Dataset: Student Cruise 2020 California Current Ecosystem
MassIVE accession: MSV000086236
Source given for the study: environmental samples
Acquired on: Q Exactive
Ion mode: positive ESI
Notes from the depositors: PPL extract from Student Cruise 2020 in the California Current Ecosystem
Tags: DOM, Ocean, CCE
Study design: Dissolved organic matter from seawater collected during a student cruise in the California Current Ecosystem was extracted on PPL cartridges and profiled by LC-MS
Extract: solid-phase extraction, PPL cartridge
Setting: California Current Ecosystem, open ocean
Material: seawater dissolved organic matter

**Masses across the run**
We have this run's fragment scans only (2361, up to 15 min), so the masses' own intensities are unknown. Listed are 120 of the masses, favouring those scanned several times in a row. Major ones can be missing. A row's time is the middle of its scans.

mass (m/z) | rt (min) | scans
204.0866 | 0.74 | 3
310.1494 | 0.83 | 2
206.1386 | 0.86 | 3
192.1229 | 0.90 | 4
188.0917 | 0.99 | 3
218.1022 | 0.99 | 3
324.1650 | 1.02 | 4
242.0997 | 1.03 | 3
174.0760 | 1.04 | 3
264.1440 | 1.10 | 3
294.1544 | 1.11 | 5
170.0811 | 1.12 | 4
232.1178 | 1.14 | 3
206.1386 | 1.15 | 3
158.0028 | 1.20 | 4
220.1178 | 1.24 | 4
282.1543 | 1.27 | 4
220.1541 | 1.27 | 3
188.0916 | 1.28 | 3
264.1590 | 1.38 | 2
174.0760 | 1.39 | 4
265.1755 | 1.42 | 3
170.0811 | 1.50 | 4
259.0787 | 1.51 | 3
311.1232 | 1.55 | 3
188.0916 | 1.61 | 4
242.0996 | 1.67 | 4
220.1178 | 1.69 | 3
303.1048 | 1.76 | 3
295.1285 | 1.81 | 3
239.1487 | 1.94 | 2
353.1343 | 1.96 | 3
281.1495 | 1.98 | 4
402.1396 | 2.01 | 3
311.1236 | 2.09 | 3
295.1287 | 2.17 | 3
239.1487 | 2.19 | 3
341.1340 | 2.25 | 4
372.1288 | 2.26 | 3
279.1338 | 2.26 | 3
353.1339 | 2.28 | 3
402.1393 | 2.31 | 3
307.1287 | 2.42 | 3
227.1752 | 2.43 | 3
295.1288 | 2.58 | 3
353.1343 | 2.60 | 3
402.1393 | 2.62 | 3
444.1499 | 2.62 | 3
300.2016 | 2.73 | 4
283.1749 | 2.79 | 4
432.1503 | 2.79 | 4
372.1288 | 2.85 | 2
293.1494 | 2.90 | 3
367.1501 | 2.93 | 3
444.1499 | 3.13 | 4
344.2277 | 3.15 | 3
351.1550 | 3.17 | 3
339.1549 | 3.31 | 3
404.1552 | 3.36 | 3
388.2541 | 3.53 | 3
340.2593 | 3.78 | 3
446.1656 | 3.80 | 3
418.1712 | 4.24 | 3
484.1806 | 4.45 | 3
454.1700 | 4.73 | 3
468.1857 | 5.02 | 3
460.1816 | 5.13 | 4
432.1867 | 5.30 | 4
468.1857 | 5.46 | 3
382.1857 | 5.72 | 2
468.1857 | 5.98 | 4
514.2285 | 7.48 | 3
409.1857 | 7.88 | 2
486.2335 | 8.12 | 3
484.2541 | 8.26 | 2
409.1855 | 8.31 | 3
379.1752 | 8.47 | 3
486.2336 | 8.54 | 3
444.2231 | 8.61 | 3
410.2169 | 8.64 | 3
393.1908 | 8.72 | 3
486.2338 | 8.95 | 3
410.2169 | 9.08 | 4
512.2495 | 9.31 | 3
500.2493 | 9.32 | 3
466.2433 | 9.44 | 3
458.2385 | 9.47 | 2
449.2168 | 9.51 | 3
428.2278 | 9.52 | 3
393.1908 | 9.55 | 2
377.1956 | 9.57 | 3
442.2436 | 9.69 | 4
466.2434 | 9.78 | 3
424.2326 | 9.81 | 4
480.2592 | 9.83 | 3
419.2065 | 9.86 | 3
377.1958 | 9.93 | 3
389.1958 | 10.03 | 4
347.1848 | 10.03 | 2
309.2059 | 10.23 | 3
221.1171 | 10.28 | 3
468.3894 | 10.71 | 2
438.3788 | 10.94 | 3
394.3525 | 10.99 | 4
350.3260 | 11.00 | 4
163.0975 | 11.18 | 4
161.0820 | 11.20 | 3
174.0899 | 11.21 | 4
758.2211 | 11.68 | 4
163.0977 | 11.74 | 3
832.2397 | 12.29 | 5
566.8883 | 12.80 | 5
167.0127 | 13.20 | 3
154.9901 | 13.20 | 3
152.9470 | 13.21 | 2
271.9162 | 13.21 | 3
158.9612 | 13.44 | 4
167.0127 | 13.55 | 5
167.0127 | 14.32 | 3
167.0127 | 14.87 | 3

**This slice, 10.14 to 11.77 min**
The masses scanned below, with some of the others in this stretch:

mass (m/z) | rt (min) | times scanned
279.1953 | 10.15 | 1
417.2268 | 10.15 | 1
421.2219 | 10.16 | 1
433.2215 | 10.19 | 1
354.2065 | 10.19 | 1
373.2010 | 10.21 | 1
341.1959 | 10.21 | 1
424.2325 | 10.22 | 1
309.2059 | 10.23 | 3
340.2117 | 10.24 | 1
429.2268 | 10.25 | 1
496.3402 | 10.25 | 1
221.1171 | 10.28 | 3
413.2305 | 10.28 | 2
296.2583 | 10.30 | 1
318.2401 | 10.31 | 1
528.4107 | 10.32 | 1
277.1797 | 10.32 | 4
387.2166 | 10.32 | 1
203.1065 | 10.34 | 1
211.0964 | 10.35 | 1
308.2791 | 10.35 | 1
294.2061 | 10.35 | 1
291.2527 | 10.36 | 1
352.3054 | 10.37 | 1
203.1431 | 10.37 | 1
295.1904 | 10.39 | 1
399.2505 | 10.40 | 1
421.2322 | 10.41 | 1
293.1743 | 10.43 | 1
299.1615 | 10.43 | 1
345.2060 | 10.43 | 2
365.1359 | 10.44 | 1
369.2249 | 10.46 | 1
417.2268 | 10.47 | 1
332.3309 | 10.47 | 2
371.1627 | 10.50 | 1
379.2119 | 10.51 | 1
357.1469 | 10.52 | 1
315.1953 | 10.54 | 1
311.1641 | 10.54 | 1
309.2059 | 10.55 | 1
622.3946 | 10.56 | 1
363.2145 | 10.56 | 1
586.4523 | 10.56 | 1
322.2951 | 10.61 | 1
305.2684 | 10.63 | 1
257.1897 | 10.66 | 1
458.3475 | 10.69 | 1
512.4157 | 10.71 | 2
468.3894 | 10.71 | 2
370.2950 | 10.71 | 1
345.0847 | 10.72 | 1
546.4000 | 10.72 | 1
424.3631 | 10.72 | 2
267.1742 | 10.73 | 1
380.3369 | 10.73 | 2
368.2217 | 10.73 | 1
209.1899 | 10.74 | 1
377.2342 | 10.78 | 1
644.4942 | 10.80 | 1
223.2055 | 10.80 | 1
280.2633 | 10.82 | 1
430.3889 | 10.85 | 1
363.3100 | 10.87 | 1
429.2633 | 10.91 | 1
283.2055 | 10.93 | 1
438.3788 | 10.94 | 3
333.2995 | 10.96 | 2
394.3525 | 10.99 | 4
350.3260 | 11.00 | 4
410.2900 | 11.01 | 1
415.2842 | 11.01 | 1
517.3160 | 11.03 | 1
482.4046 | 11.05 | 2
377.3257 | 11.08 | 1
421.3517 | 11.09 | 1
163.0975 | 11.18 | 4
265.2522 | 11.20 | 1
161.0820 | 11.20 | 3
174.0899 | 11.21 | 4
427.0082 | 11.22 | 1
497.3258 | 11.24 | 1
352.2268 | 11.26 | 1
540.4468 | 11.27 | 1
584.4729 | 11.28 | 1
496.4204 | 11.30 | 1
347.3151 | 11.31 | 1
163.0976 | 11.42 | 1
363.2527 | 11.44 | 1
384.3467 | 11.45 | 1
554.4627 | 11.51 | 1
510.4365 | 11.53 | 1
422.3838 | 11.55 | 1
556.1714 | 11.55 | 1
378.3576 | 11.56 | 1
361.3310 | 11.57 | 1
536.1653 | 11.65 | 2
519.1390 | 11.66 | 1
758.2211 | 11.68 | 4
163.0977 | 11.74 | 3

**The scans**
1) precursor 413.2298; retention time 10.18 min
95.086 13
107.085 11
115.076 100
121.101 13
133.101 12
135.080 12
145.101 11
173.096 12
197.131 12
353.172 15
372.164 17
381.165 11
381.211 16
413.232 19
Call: Tentative composition C23H34NaO5+. Estimated probability 0.72.
Peak assignments:
- 95.086 = C7H11+
- 107.085 = C8H11+
- 115.076 = C6H11O2+
- 121.101 = C9H13+
- 133.101 = C10H13+
- 135.080 = C9H11O+
- 145.101 = C11H13+
- 173.096 = C12H13O+
- 413.232 = C23H34NaO5+ (precursor)

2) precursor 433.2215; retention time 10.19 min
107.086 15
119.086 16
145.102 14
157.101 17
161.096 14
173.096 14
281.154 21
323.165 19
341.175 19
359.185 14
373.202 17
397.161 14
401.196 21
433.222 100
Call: The ion is C24H33O7+. Estimated probability 0.99.
Peak assignments:
- 107.086 = C8H11+
- 119.086 = C9H11+
- 145.102 = C11H13+
- 157.101 = C12H13+
- 161.096 = C11H13O+
- 173.096 = C12H13O+
- 281.154 = C19H21O2+
- 323.165 = C21H23O3+
- 341.175 = C21H25O4+ loss of C3H8O3
- 373.202 = C22H29O5+ loss of C2H4O2
- 401.196 = C23H29O6+ loss of CH4O
- 433.222 = C24H33O7+ (precursor)

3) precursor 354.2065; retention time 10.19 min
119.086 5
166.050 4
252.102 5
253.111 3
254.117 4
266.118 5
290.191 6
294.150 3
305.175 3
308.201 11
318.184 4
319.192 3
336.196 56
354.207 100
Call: The ion is C22H28NO3+. Estimated probability 1.00.
Peak assignments:
- 119.086 = C9H11+
- 166.050 = C8H8NO3+
- 252.102 = C16H14NO2+
- 266.118 = C17H16NO2+ loss of C5H12O
- 290.191 = C21H24N+ loss of CH2O2 + H2O
- 294.150 = C19H20NO2+ loss of C3H8O
- 336.196 = C22H26NO2+ loss of H2O
- 354.207 = C22H28NO3+ (precursor)

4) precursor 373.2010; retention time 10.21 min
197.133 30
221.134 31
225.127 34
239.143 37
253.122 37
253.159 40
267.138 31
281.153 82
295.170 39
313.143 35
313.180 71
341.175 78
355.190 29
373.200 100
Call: Precursor loses CH4O to 341.175, C2H4O2 to 313.180. No confident formula. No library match.

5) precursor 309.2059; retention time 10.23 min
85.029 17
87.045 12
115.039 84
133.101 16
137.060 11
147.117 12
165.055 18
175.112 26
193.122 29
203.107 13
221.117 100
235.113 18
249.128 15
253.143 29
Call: The ion is C18H29O4+. Estimated probability 1.00.
Peak assignments:
- 85.029 = C4H5O2+
- 87.045 = C4H7O2+
- 115.039 = C5H7O3+
- 133.101 = C10H13+
- 137.060 = C8H9O2+
- 147.117 = C11H15+
- 165.055 = C9H9O3+
- 175.112 = C12H15O+
- 193.122 = C12H17O2+
- 221.117 = C13H17O3+ loss of C5H12O

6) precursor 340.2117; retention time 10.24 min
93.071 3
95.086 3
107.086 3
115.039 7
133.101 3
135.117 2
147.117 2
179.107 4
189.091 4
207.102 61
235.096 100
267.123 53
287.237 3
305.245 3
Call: Tentative composition C18H30NO5+. Estimated probability 0.51.
Peak assignments:
- 115.039 = C5H7O3+
- 207.102 = C12H15O3+
- 267.123 = C14H19O5+ loss of C4H11N

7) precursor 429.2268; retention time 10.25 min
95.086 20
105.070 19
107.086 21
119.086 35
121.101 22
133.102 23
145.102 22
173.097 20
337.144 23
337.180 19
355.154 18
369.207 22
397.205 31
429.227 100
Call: Tentative composition C25H33O6+. Estimated probability 0.88.
Peak assignments:
- 95.086 = C7H11+
- 105.070 = C8H9+
- 107.086 = C8H11+
- 119.086 = C9H11+
- 121.101 = C9H13+
- 133.102 = C10H13+
- 145.102 = C11H13+
- 173.097 = C12H13O+
- 355.154 = C21H23O5+ loss of C4H10O
- 369.207 = C23H29O4+ loss of C2H4O2
- 429.227 = C25H33O6+ (precursor)

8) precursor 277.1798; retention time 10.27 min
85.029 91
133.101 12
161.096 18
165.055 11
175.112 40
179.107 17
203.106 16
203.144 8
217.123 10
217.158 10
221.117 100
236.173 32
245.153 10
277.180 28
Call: The ion is C17H25O3+. Estimated probability 1.00.
Peak assignments:
- 85.029 = C4H5O2+
- 133.101 = C10H13+
- 161.096 = C11H13O+
- 165.055 = C9H9O3+
- 175.112 = C12H15O+
- 179.107 = C11H15O2+ loss of C6H10O
- 203.106 = C13H15O2+ loss of C4H10O
- 203.144 = C14H19O+ loss of C3H6O2
- 217.123 = C14H17O2+ loss of C3H8O
- 221.117 = C13H17O3+ loss of C4H8
- 277.180 = C17H25O3+ (precursor)

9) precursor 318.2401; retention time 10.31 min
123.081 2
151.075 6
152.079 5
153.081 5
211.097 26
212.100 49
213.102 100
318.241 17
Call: The ion is C18H33NNaO2+. Another ion of the same compound would help confirm this. Much of the strong signal is not assigned to this ion.

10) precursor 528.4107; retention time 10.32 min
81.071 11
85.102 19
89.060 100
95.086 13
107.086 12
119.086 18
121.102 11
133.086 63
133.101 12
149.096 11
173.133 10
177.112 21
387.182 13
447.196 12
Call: Tentative composition C26H58NO9+. Estimated probability 0.64.
Ranked candidates for C26H54O9 [M+NH4]+:
- CCCCCCCCCCOCCOCCOCCOCCOCCOCCOCCOCCO (38%)
- not listed (62%)
Peak assignments:
- 81.071 = C6H9+
- 85.102 = C6H13+
- 89.060 = C4H9O2+
- 95.086 = C7H11+
- 107.086 = C8H11+
- 119.086 = C9H11+
- 121.102 = C9H13+
- 133.086 = C6H13O3+
- 133.101 = C10H13+
- 149.096 = C10H13O+
- 173.133 = C13H17+
- 177.112 = C8H17O4+

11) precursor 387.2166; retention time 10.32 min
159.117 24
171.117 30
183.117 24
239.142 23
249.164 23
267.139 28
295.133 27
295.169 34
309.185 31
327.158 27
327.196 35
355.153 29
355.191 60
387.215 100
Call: Precursor loses C2H4O2 to 327.196. By mass alone: 171.117 C13H15+, 159.117 C12H15+. No confident formula. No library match.

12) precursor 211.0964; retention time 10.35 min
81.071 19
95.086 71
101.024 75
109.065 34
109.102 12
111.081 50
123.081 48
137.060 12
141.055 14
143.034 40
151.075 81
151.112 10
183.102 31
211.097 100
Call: The ion is C11H15O4+. Estimated probability 1.00.
Peak assignments:
- 81.071 = C6H9+
- 95.086 = C7H11+
- 101.024 = C4H5O3+
- 109.065 = C7H9O+
- 109.102 = C8H13+
- 111.081 = C7H11O+
- 123.081 = C8H11O+ loss of C3H4O3
- 137.060 = C8H9O2+ loss of C3H6O2
- 141.055 = C7H9O3+ loss of C4H6O
- 143.034 = C6H7O4+ loss of C5H8
- 151.075 = C9H11O2+ loss of C2H4O2
- 183.102 = C10H15O3+ loss of CO
- 211.097 = C11H15O4+ (precursor)

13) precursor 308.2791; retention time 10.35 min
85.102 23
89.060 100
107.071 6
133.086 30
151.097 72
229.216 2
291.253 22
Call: [M+NH4]+ of C16H34O4; a weak lead is 2-[2-(2-decoxyethoxy)ethoxy]ethanol, CCCCCCCCCCOCCOCCOCCO or something close to it. Estimated probability 0.56. Likely class: Organooxygen compounds.
Peak assignments:
- 85.102 = C6H13+
- 107.071 = C4H11O3+
- 151.097 = C6H15O4+
- 291.253 = C16H35O4+ loss of NH3

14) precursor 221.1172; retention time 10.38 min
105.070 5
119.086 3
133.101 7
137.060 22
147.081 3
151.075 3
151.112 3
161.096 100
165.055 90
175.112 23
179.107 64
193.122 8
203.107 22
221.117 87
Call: The ion is C13H17O3+. Estimated probability 1.00.
Peak assignments:
- 105.070 = C8H9+
- 133.101 = C10H13+ loss of C3H4O3
- 137.060 = C8H9O2+ loss of C5H8O
- 161.096 = C11H13O+ loss of C2H4O2
- 165.055 = C9H9O3+ loss of C4H8
- 175.112 = C12H15O+ loss of CH2O2
- 179.107 = C11H15O2+ loss of C2H2O
- 193.122 = C12H17O2+ loss of CO
- 203.107 = C13H15O2+ loss of H2O
- 221.117 = C13H17O3+ (precursor)

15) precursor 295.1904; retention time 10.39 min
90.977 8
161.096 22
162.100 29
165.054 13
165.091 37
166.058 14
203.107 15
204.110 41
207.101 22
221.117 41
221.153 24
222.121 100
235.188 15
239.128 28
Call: Likely formula C17H26O4 ([M+H]+, ion C17H27O4+).

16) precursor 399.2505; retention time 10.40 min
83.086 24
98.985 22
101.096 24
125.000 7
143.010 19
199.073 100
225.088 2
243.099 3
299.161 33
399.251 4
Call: [M+H]+ of C18H39O7P: Tri(butoxyethyl)phosphate, CCCCOCCOP(=O)(OCCOCCCC)OCCOCCCC. Estimated probability 0.90. Likely class: Organic phosphoric acids and derivatives.
Ranked candidates for C18H39O7P [M+H]+:
- Tri(butoxyethyl)phosphate, CCCCOCCOP(=O)(OCCOCCCC)OCCOCCCC (90%)
- not listed (10%)
Peak assignments:
- 83.086 = C6H11+
- 98.985 = H4O4P+
- 101.096 = C6H13O+ (*CCOCCCC)
- 125.000 = C2H6O4P+
- 143.010 = C2H8O5P+
- 199.073 = C6H16O5P+
- 399.251 = C18H40O7P+ (precursor)

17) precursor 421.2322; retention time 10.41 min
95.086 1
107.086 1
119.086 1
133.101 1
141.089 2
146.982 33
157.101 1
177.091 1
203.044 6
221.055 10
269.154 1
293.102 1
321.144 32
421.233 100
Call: Appears at about the same time as scan 16, and together they fit one molecule, C18H39O7P, as [M+H]+ there and [M+Na]+ here. That would make the ion C18H39NaO7P+.
Ranked candidates for C18H39O7P [M+Na]+:
- Tri(butoxyethyl)phosphate, CCCCOCCOP(=O)(OCCOCCCC)OCCOCCCC (17%)
- not listed (83%)
Peak assignments:
- 107.086 = C8H11+
- 141.089 = C6H14NaO2+
- 146.982 = C2H5NaO4P+
- 203.044 = C6H13NaO4P+
- 221.055 = C6H15NaO5P+
- 321.144 = C12H27NaO6P+
- 421.233 = C18H39NaO7P+ (precursor)

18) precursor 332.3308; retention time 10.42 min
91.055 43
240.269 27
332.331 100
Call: Benzyl-dimethyl-tetradecylammonium, CCCCCCCCCCCCCC[N+](C)(C)Cc1ccccc1 or a close isomer (C23H42N, [M]+). Estimated probability 0.99. Likely class: Benzene and substituted derivatives.
Peak assignments:
- 91.055 = C7H7+
- 240.269 = C16H34N+ loss of C7H8
- 332.331 = C23H42N+ (precursor)

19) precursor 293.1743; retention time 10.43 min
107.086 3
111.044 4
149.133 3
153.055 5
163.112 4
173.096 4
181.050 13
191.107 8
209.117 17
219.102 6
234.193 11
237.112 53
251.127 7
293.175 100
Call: Likely formula C17H24O4 ([M+H]+, ion C17H25O4+). Estimated probability 0.79.
Peak assignments:
- 107.086 = C8H11+
- 111.044 = C6H7O2+
- 149.133 = C11H17+
- 153.055 = C8H9O3+
- 163.112 = C11H15O+
- 173.096 = C12H13O+
- 181.050 = C9H9O4+
- 191.107 = C12H15O2+
- 209.117 = C12H17O3+ loss of C5H8O
- 219.102 = C13H15O3+ loss of C4H10O
- 237.112 = C13H17O4+ loss of C4H8
- 293.175 = C17H25O4+ (precursor)

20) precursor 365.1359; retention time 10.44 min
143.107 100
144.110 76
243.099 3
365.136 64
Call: Likely formula C20H22O5 ([M+Na]+, ion C20H22NaO5+). A better scan would help confirm this. Estimated probability 0.84.
Peak assignments:
- 143.107 = C8H15O2+
- 365.136 = C20H22NaO5+ (precursor)

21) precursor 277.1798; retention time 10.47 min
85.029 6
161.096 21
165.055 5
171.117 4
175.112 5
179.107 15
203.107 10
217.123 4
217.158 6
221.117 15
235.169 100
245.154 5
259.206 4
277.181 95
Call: The ion is C17H25O3+. Estimated probability 1.00.
Peak assignments:
- 85.029 = C4H5O2+
- 161.096 = C11H13O+
- 165.055 = C9H9O3+
- 175.112 = C12H15O+
- 179.107 = C11H15O2+ loss of C6H10O
- 203.107 = C13H15O2+ loss of C4H10O
- 221.117 = C13H17O3+ loss of C4H8
- 235.169 = C15H23O2+ loss of C2H2O
- 245.154 = C16H21O2+ loss of CH4O
- 277.181 = C17H25O3+ (precursor)

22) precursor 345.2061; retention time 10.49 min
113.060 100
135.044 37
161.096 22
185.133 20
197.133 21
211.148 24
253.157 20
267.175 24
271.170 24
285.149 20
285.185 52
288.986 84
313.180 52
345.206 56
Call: The ion is C21H29O4+. Estimated probability 1.00.
Peak assignments:
- 113.060 = C6H9O2+
- 135.044 = C8H7O2+
- 161.096 = C11H13O+
- 185.133 = C14H17+
- 197.133 = C15H17+
- 211.148 = C16H19+
- 267.175 = C19H23O+ loss of C2H6O3
- 271.170 = C18H23O2+ loss of C3H6O2
- 285.149 = C18H21O3+ loss of C3H8O
- 285.185 = C19H25O2+ loss of C2H4O2
- 313.180 = C20H25O3+ loss of CH4O
- 345.206 = C21H29O4+ (precursor)

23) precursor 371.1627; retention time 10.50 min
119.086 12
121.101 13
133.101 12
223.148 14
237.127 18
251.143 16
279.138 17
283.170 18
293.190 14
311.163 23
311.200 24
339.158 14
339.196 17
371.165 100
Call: Likely siloxane background ion. A better scan would help confirm this. Estimated probability 0.93.

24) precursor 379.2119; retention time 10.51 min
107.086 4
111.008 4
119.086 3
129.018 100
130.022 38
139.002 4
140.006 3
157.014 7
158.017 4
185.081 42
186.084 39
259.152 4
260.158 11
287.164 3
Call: By mass alone: 157.014 C6H5O5+, 129.018 C5H5O4+. No confident formula. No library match.

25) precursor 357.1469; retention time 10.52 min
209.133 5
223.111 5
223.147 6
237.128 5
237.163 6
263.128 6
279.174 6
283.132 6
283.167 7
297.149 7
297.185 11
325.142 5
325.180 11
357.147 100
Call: No confident formula. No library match.

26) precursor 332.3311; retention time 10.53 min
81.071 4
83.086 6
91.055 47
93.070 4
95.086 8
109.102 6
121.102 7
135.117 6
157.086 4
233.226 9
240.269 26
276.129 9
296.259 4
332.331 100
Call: Likely Benzyl-dimethyl-tetradecylammonium, CCCCCCCCCCCCCC[N+](C)(C)Cc1ccccc1 or a close isomer (C23H42N, [M]+). Estimated probability 0.78.
Peak assignments:
- 81.071 = C6H9+
- 83.086 = C6H11+
- 91.055 = C7H7+
- 93.070 = C7H9+
- 95.086 = C7H11+
- 109.102 = C8H13+
- 121.102 = C9H13+
- 135.117 = C10H15+
- 233.226 = C17H29+ loss of C6H13N
- 240.269 = C16H34N+ loss of C7H8
- 332.331 = C23H42N+ (precursor)

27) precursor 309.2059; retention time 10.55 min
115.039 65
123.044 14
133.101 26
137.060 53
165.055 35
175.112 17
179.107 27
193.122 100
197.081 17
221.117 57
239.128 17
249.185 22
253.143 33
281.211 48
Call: The ion is C18H29O4+. Estimated probability 1.00.
Peak assignments:
- 115.039 = C5H7O3+
- 123.044 = C7H7O2+
- 133.101 = C10H13+
- 137.060 = C8H9O2+
- 165.055 = C9H9O3+
- 175.112 = C12H15O+
- 179.107 = C11H15O2+
- 193.122 = C12H17O2+
- 197.081 = C10H13O4+
- 221.117 = C13H17O3+ loss of C5H12O
- 239.128 = C13H19O4+ loss of C5H10
- 249.185 = C16H25O2+ loss of C2H4O2
- 253.143 = C14H21O4+ loss of C4H8
- 281.211 = C17H29O3+ loss of CO

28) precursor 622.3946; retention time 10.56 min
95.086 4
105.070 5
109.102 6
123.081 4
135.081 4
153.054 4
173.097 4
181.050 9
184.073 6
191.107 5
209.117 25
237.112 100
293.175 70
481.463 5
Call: Tentative composition C34H56NO9+. Estimated probability 0.55.
Peak assignments:
- 95.086 = C7H11+
- 105.070 = C8H9+
- 109.102 = C8H13+
- 123.081 = C8H11O+
- 173.097 = C12H13O+
- 181.050 = C9H9O4+
- 191.107 = C12H15O2+
- 209.117 = C12H17O3+
- 237.112 = C13H17O4+
- 293.175 = C17H25O4+

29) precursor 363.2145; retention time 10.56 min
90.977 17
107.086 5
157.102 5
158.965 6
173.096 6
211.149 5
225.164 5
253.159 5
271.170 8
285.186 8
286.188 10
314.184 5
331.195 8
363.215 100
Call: By mass alone: 157.102 C12H13+, 107.086 C8H11+. No confident formula. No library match.

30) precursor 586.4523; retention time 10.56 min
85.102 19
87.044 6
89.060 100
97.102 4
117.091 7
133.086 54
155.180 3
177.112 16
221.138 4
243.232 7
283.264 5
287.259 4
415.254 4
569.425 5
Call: [M+NH4]+ of C29H60O10; a weak lead is CCCCCCCCCCCOCCOCCOCCOCCOCCOCCOCCOCCOCCO or something close to it. Estimated probability 0.69. Likely class: Organooxygen compounds.
Peak assignments:
- 85.102 = C6H13+
- 87.044 = C4H7O2+
- 89.060 = C4H9O2+
- 117.091 = C6H13O2+
- 133.086 = C6H13O3+
- 177.112 = C8H17O4+
- 243.232 = C15H31O2+
- 283.264 = C18H35O2+
- 287.259 = C17H35O3+

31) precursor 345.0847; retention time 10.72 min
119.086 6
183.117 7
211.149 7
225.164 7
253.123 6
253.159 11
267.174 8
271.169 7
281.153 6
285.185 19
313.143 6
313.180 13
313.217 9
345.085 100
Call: By mass alone: 119.086 C9H11+. No confident formula. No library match.

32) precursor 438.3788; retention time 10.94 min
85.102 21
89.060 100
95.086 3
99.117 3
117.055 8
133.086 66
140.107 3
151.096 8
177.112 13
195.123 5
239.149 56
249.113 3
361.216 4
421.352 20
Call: Likely formula C23H48O6 ([M+NH4]+, ion C23H52NO6+). Estimated probability 0.97. Likely class: Organooxygen compounds.
Peak assignments:
- 85.102 = C6H13+
- 117.055 = C5H9O3+
- 151.096 = C6H15O4+
- 195.123 = C8H19O5+
- 239.149 = C10H23O6+

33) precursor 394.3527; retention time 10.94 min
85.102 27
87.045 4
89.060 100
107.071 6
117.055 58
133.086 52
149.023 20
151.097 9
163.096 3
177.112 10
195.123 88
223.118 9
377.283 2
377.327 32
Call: Likely formula C21H44O5 ([M+NH4]+, ion C21H48NO5+). Estimated probability 0.96. Likely class: Organooxygen compounds.
Ranked candidates for C21H44O5 [M+NH4]+:
- 2-[2-[2-(2-tridecoxyethoxy)ethoxy]ethoxy]ethanol, CCCCCCCCCCCCCOCCOCCOCCOCCO (39%)
- 2-[2-[2-[2-(11-methyldodecoxy)ethoxy]ethoxy]ethoxy]ethanol, CC(C)CCCCCCCCCCOCCOCCOCCOCCO (11%)
- CCCCCCCCCC(C)CCOCCOCCOCCOCCO (in silico) (3%)
- not listed (47%)
Peak assignments:
- 85.102 = C6H13+
- 87.045 = C4H7O2+
- 107.071 = C4H11O3+
- 117.055 = C5H9O3+
- 151.097 = C6H15O4+
- 195.123 = C8H19O5+
- 377.327 = C21H45O5+ loss of NH3

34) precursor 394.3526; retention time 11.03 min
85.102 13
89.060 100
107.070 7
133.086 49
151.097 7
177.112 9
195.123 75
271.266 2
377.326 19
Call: Likely formula C21H44O5 ([M+NH4]+, ion C21H48NO5+). Estimated probability 0.97. Likely class: Organooxygen compounds.
Ranked candidates for C21H44O5 [M+NH4]+:
- 2-[2-[2-(2-tridecoxyethoxy)ethoxy]ethoxy]ethanol, CCCCCCCCCCCCCOCCOCCOCCOCCO (13%)
- 2-[2-[2-(2-tridecan-7-yloxyethoxy)ethoxy]ethoxy]ethanol, CCCCCCC(CCCCCC)OCCOCCOCCOCCO (6%)
- CCCCCCCCCCCC(C)OCCOCCOCCOCCO (in silico) (4%)
- not listed (77%)
Peak assignments:
- 85.102 = C6H13+
- 107.070 = C4H11O3+
- 151.097 = C6H15O4+
- 195.123 = C8H19O5+

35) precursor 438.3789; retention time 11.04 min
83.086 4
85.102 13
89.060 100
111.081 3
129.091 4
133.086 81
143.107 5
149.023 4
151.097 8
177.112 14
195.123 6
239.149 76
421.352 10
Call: Likely formula C23H48O6 ([M+NH4]+, ion C23H52NO6+). Estimated probability 0.97. Likely class: Organooxygen compounds.
Peak assignments:
- 85.102 = C6H13+
- 129.091 = C7H13O2+
- 143.107 = C8H15O2+
- 151.097 = C6H15O4+
- 195.123 = C8H19O5+
- 239.149 = C10H23O6+
- 421.352 = C23H49O6+ loss of NH3

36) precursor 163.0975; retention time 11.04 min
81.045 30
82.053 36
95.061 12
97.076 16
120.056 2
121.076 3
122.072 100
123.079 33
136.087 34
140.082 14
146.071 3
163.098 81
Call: The ion is C8H11N4+. Estimated probability 1.00.
Peak assignments:
- 81.045 = C4H5N2+ loss of C4H6N2
- 95.061 = C5H7N2+ loss of C3H4N2
- 97.076 = C5H9N2+ loss of C3H2N2
- 122.072 = C6H8N3+ loss of C2H3N
- 123.079 = C6H9N3+•
- 136.087 = C7H10N3+ loss of HCN
- 163.098 = C8H11N4+ (precursor)

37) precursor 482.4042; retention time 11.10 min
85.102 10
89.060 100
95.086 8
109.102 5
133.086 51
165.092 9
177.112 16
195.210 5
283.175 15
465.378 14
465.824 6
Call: Likely formula C25H52O7 ([M+NH4]+, ion C25H56NO7+). Estimated probability 0.90.
Ranked candidates for C25H52O7 [M+NH4]+:
- CCCCCCCCCCCCCOCCOCCOCCOCCOCCOCCO (28%)
- CCCCCCCCCCCC(C)OCCOCCOCCOCCOCCOCCO (in silico) (6%)
- not listed (66%)
Peak assignments:
- 85.102 = C6H13+
- 95.086 = C7H11+
- 109.102 = C8H13+
- 165.092 = C10H13O2+

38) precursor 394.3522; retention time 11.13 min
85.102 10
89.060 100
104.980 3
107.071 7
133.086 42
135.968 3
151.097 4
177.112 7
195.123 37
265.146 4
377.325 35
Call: Likely formula C21H44O5 ([M+NH4]+, ion C21H48NO5+). Estimated probability 0.95. Likely class: Organooxygen compounds.
Ranked candidates for C21H44O5 [M+NH4]+:
- 2-[2-[2-(2-tridecoxyethoxy)ethoxy]ethoxy]ethanol, CCCCCCCCCCCCCOCCOCCOCCOCCO (13%)
- 2-[2-[2-(2-tridecan-7-yloxyethoxy)ethoxy]ethoxy]ethanol, CCCCCCC(CCCCCC)OCCOCCOCCOCCO (6%)
- CCCCCCCCCCCC(C)OCCOCCOCCOCCO (in silico) (4%)
- not listed (77%)
Peak assignments:
- 85.102 = C6H13+
- 107.071 = C4H11O3+
- 195.123 = C8H19O5+

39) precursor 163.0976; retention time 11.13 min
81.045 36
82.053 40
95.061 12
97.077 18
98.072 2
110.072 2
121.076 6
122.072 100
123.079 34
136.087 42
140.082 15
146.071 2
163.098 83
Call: The ion is C8H11N4+. Estimated probability 1.00.
Peak assignments:
- 81.045 = C4H5N2+ loss of C4H6N2
- 95.061 = C5H7N2+ loss of C3H4N2
- 97.077 = C5H9N2+ loss of C3H2N2
- 121.076 = C7H9N2+ loss of CH2N2
- 122.072 = C6H8N3+ loss of C2H3N
- 123.079 = C6H9N3+•
- 136.087 = C7H10N3+ loss of HCN
- 163.098 = C8H11N4+ (precursor)

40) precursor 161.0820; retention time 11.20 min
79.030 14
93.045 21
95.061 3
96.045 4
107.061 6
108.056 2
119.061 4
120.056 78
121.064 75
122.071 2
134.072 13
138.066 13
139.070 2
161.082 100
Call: The ion is C8H9N4+. Estimated probability 1.00.
Peak assignments:
- 79.030 = C4H3N2+ loss of C4H6N2
- 93.045 = C5H5N2+ loss of C3H4N2
- 107.061 = C6H7N2+ loss of C2H2N2
- 119.061 = C7H7N2+ loss of CH2N2
- 120.056 = C6H6N3+ loss of C2H3N
- 121.064 = C6H7N3+•
- 134.072 = C7H8N3+ loss of HCN
- 161.082 = C8H9N4+ (precursor)

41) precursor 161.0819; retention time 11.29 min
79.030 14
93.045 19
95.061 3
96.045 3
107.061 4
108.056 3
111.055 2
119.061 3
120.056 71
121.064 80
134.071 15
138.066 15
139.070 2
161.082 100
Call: The ion is C8H9N4+. Estimated probability 1.00.
Peak assignments:
- 79.030 = C4H3N2+ loss of C4H6N2
- 93.045 = C5H5N2+ loss of C3H4N2
- 107.061 = C6H7N2+ loss of C2H2N2
- 120.056 = C6H6N3+ loss of C2H3N
- 121.064 = C6H7N3+•
- 134.071 = C7H8N3+ loss of HCN
- 161.082 = C8H9N4+ (precursor)

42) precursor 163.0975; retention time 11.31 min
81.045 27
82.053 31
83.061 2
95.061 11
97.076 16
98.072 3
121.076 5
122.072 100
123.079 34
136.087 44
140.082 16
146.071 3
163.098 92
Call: The ion is C8H11N4+. Estimated probability 1.00.
Peak assignments:
- 81.045 = C4H5N2+ loss of C4H6N2
- 95.061 = C5H7N2+ loss of C3H4N2
- 97.076 = C5H9N2+ loss of C3H2N2
- 121.076 = C7H9N2+ loss of CH2N2
- 122.072 = C6H8N3+ loss of C2H3N
- 123.079 = C6H9N3+•
- 136.087 = C7H10N3+ loss of HCN
- 163.098 = C8H11N4+ (precursor)

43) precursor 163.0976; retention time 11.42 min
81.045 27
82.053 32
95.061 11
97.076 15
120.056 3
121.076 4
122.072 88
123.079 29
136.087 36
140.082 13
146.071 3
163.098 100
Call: The ion is C8H11N4+. Estimated probability 1.00.
Peak assignments:
- 81.045 = C4H5N2+ loss of C4H6N2
- 95.061 = C5H7N2+ loss of C3H4N2
- 97.076 = C5H9N2+ loss of C3H2N2
- 121.076 = C7H9N2+ loss of CH2N2
- 122.072 = C6H8N3+ loss of C2H3N
- 123.079 = C6H9N3+•
- 136.087 = C7H10N3+ loss of HCN
- 163.098 = C8H11N4+ (precursor)

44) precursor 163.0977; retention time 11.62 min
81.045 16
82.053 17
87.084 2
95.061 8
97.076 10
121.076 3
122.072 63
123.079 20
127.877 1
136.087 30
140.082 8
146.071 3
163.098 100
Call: The ion is C8H11N4+. Estimated probability 1.00.
Peak assignments:
- 81.045 = C4H5N2+ loss of C4H6N2
- 95.061 = C5H7N2+ loss of C3H4N2
- 97.076 = C5H9N2+ loss of C3H2N2
- 121.076 = C7H9N2+ loss of CH2N2
- 122.072 = C6H8N3+ loss of C2H3N
- 123.079 = C6H9N3+•
- 136.087 = C7H10N3+ loss of HCN
- 146.071 = C8H8N3+ loss of NH3
- 163.098 = C8H11N4+ (precursor)

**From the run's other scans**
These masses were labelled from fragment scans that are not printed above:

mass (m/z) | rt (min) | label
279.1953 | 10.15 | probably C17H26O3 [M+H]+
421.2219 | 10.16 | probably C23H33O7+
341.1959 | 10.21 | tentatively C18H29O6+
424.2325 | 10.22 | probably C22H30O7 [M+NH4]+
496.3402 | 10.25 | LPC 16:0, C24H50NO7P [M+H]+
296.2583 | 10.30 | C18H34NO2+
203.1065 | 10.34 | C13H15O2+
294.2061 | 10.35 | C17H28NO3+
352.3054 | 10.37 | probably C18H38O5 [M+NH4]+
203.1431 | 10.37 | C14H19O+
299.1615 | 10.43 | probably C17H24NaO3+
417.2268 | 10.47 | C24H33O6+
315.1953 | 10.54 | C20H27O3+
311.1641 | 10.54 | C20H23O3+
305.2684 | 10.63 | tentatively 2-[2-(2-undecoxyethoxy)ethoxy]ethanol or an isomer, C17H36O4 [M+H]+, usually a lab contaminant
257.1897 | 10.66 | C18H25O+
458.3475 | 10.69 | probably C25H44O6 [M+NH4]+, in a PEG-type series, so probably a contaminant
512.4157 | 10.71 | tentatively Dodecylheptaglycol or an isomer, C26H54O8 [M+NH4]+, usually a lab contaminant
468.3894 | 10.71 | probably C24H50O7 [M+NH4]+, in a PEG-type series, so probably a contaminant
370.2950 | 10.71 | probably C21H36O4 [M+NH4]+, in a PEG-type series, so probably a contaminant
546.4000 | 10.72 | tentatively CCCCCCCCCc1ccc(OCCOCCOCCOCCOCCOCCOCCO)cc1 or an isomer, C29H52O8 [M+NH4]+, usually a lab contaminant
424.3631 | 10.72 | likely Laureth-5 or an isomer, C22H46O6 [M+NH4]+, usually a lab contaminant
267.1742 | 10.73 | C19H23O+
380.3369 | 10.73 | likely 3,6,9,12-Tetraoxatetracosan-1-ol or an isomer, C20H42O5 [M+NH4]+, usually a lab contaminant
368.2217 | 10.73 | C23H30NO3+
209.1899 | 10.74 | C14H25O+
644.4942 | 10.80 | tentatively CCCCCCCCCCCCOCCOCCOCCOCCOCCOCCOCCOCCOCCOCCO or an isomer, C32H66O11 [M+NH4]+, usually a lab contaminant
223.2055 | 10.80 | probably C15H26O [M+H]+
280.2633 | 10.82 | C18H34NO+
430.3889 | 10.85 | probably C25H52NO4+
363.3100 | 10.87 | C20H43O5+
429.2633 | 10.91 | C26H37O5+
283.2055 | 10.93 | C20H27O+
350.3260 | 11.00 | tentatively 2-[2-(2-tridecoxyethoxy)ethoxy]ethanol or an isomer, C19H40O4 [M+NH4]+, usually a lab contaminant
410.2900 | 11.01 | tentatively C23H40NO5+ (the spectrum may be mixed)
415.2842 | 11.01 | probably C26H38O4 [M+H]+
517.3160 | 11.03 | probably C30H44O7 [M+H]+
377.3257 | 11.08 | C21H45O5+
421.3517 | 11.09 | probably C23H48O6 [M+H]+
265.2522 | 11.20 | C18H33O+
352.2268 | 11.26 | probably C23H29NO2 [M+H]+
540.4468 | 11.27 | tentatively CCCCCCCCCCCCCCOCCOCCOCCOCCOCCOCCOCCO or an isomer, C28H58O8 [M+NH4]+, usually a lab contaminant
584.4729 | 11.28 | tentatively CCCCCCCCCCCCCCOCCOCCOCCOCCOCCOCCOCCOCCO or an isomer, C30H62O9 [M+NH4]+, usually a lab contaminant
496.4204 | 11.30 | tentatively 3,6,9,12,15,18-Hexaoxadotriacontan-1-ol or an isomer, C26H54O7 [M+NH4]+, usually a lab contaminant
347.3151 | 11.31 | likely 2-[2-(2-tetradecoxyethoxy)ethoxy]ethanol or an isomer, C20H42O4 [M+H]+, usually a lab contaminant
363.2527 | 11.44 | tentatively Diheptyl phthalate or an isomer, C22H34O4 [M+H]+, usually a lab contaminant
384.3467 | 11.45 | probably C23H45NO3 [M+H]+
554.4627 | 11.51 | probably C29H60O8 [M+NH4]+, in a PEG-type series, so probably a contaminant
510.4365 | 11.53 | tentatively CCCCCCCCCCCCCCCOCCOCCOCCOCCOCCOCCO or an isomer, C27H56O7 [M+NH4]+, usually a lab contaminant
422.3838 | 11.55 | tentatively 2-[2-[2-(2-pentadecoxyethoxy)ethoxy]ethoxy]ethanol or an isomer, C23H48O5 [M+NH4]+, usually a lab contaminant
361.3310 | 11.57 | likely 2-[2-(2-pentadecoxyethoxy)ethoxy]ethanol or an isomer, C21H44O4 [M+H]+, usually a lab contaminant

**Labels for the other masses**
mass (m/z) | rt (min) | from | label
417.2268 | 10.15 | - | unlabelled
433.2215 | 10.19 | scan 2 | C24H33O7+
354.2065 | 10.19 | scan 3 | C22H28NO3+
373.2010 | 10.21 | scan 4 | unlabelled
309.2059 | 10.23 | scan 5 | C18H29O4+
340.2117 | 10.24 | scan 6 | tentatively C18H30NO5+
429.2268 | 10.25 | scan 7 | tentatively C25H33O6+
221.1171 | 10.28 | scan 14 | C13H17O3+
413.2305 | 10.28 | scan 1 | tentatively C23H34NaO5+
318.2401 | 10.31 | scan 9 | probably C18H33NNaO2+ (the spectrum may be mixed)
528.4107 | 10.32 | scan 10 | tentatively C26H58NO9+
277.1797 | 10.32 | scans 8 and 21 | C17H25O3+
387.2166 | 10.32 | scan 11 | unlabelled
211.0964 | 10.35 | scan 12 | C11H15O4+
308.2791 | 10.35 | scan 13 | tentatively 2-[2-(2-decoxyethoxy)ethoxy]ethanol or an isomer, C16H34O4 [M+NH4]+, usually a lab contaminant
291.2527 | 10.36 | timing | probably [M+H]+ of the molecule that gives 308.2791 (tentatively 2-[2-(2-decoxyethoxy)ethoxy]ethanol or an isomer), usually a lab contaminant
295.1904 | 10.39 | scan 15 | probably C17H26O4 [M+H]+
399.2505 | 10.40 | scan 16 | Tri(butoxyethyl)phosphate, C18H39O7P [M+H]+, usually a lab contaminant
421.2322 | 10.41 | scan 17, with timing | probably [M+Na]+ of the molecule that gives 399.2505 (Tri(butoxyethyl)phosphate), usually a lab contaminant
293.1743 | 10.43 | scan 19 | probably C17H24O4 [M+H]+
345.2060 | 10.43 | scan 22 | C21H29O4+
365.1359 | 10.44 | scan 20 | probably C20H22O5 [M+Na]+
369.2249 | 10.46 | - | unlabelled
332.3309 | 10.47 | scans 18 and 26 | Benzyl-dimethyl-tetradecylammonium or an isomer, C23H42N [M]+, usually a lab contaminant
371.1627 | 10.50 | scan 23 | probably a siloxane background ion
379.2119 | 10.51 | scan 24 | unlabelled
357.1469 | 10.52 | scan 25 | unlabelled
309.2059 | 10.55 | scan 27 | C18H29O4+
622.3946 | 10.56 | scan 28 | tentatively C34H56NO9+
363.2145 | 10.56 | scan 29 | unlabelled
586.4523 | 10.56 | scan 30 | tentatively CCCCCCCCCCCOCCOCCOCCOCCOCCOCCOCCOCCOCCO or an isomer, C29H60O10 [M+NH4]+, usually a lab contaminant
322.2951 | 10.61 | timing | probably [M+NH4]+ of the molecule that gives 305.2684 (tentatively 2-[2-(2-undecoxyethoxy)ethoxy]ethanol or an isomer), usually a lab contaminant
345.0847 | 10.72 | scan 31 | unlabelled
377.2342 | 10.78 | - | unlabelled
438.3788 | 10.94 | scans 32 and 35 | probably C23H48O6 [M+NH4]+, in a PEG-type series, so probably a contaminant
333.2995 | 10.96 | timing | probably [M+H]+ of the molecule that gives 350.3260 (tentatively 2-[2-(2-tridecoxyethoxy)ethoxy]ethanol or an isomer), usually a lab contaminant
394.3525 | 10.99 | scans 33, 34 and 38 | probably C21H44O5 [M+NH4]+, in a PEG-type series, so probably a contaminant
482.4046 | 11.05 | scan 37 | probably C25H52O7 [M+NH4]+, in a PEG-type series, so probably a contaminant
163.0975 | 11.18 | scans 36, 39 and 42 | C8H11N4+
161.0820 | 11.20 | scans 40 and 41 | C8H9N4+
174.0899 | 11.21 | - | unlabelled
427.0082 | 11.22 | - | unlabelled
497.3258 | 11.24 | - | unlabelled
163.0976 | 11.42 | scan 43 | C8H11N4+
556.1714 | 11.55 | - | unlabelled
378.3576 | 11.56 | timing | probably [M+NH4]+ of the molecule that gives 361.3310 (likely 2-[2-(2-pentadecoxyethoxy)ethoxy]ethanol or an isomer), usually a lab contaminant
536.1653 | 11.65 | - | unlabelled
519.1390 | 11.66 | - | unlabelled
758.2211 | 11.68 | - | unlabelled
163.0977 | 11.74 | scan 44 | C8H11N4+

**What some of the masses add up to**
- At 10.35 min, 2 masses probably come from one molecule, tentatively 2-[2-(2-decoxyethoxy)ethoxy]ethanol or an isomer (C16H34O4), usually a lab contaminant: 308.2791 [M+NH4]+ and 291.2527 [M+H]+.
- At 10.40 min, 2 masses probably come from one molecule, Tri(butoxyethyl)phosphate (C18H39O7P), usually a lab contaminant: 399.2505 [M+H]+ and 421.2322 [M+Na]+.
- At 10.63 min, 2 masses probably come from one molecule, tentatively 2-[2-(2-undecoxyethoxy)ethoxy]ethanol or an isomer (C17H36O4), usually a lab contaminant: 305.2684 [M+H]+ and 322.2951 [M+NH4]+.
- At 11.00 min, 2 masses probably come from one molecule, tentatively 2-[2-(2-tridecoxyethoxy)ethoxy]ethanol or an isomer (C19H40O4), usually a lab contaminant: 350.3260 [M+NH4]+ and 333.2995 [M+H]+.
- At 11.57 min, 2 masses probably come from one molecule, likely 2-[2-(2-pentadecoxyethoxy)ethoxy]ethanol or an isomer (C21H44O4), usually a lab contaminant: 361.3310 [M+H]+ and 378.3576 [M+NH4]+.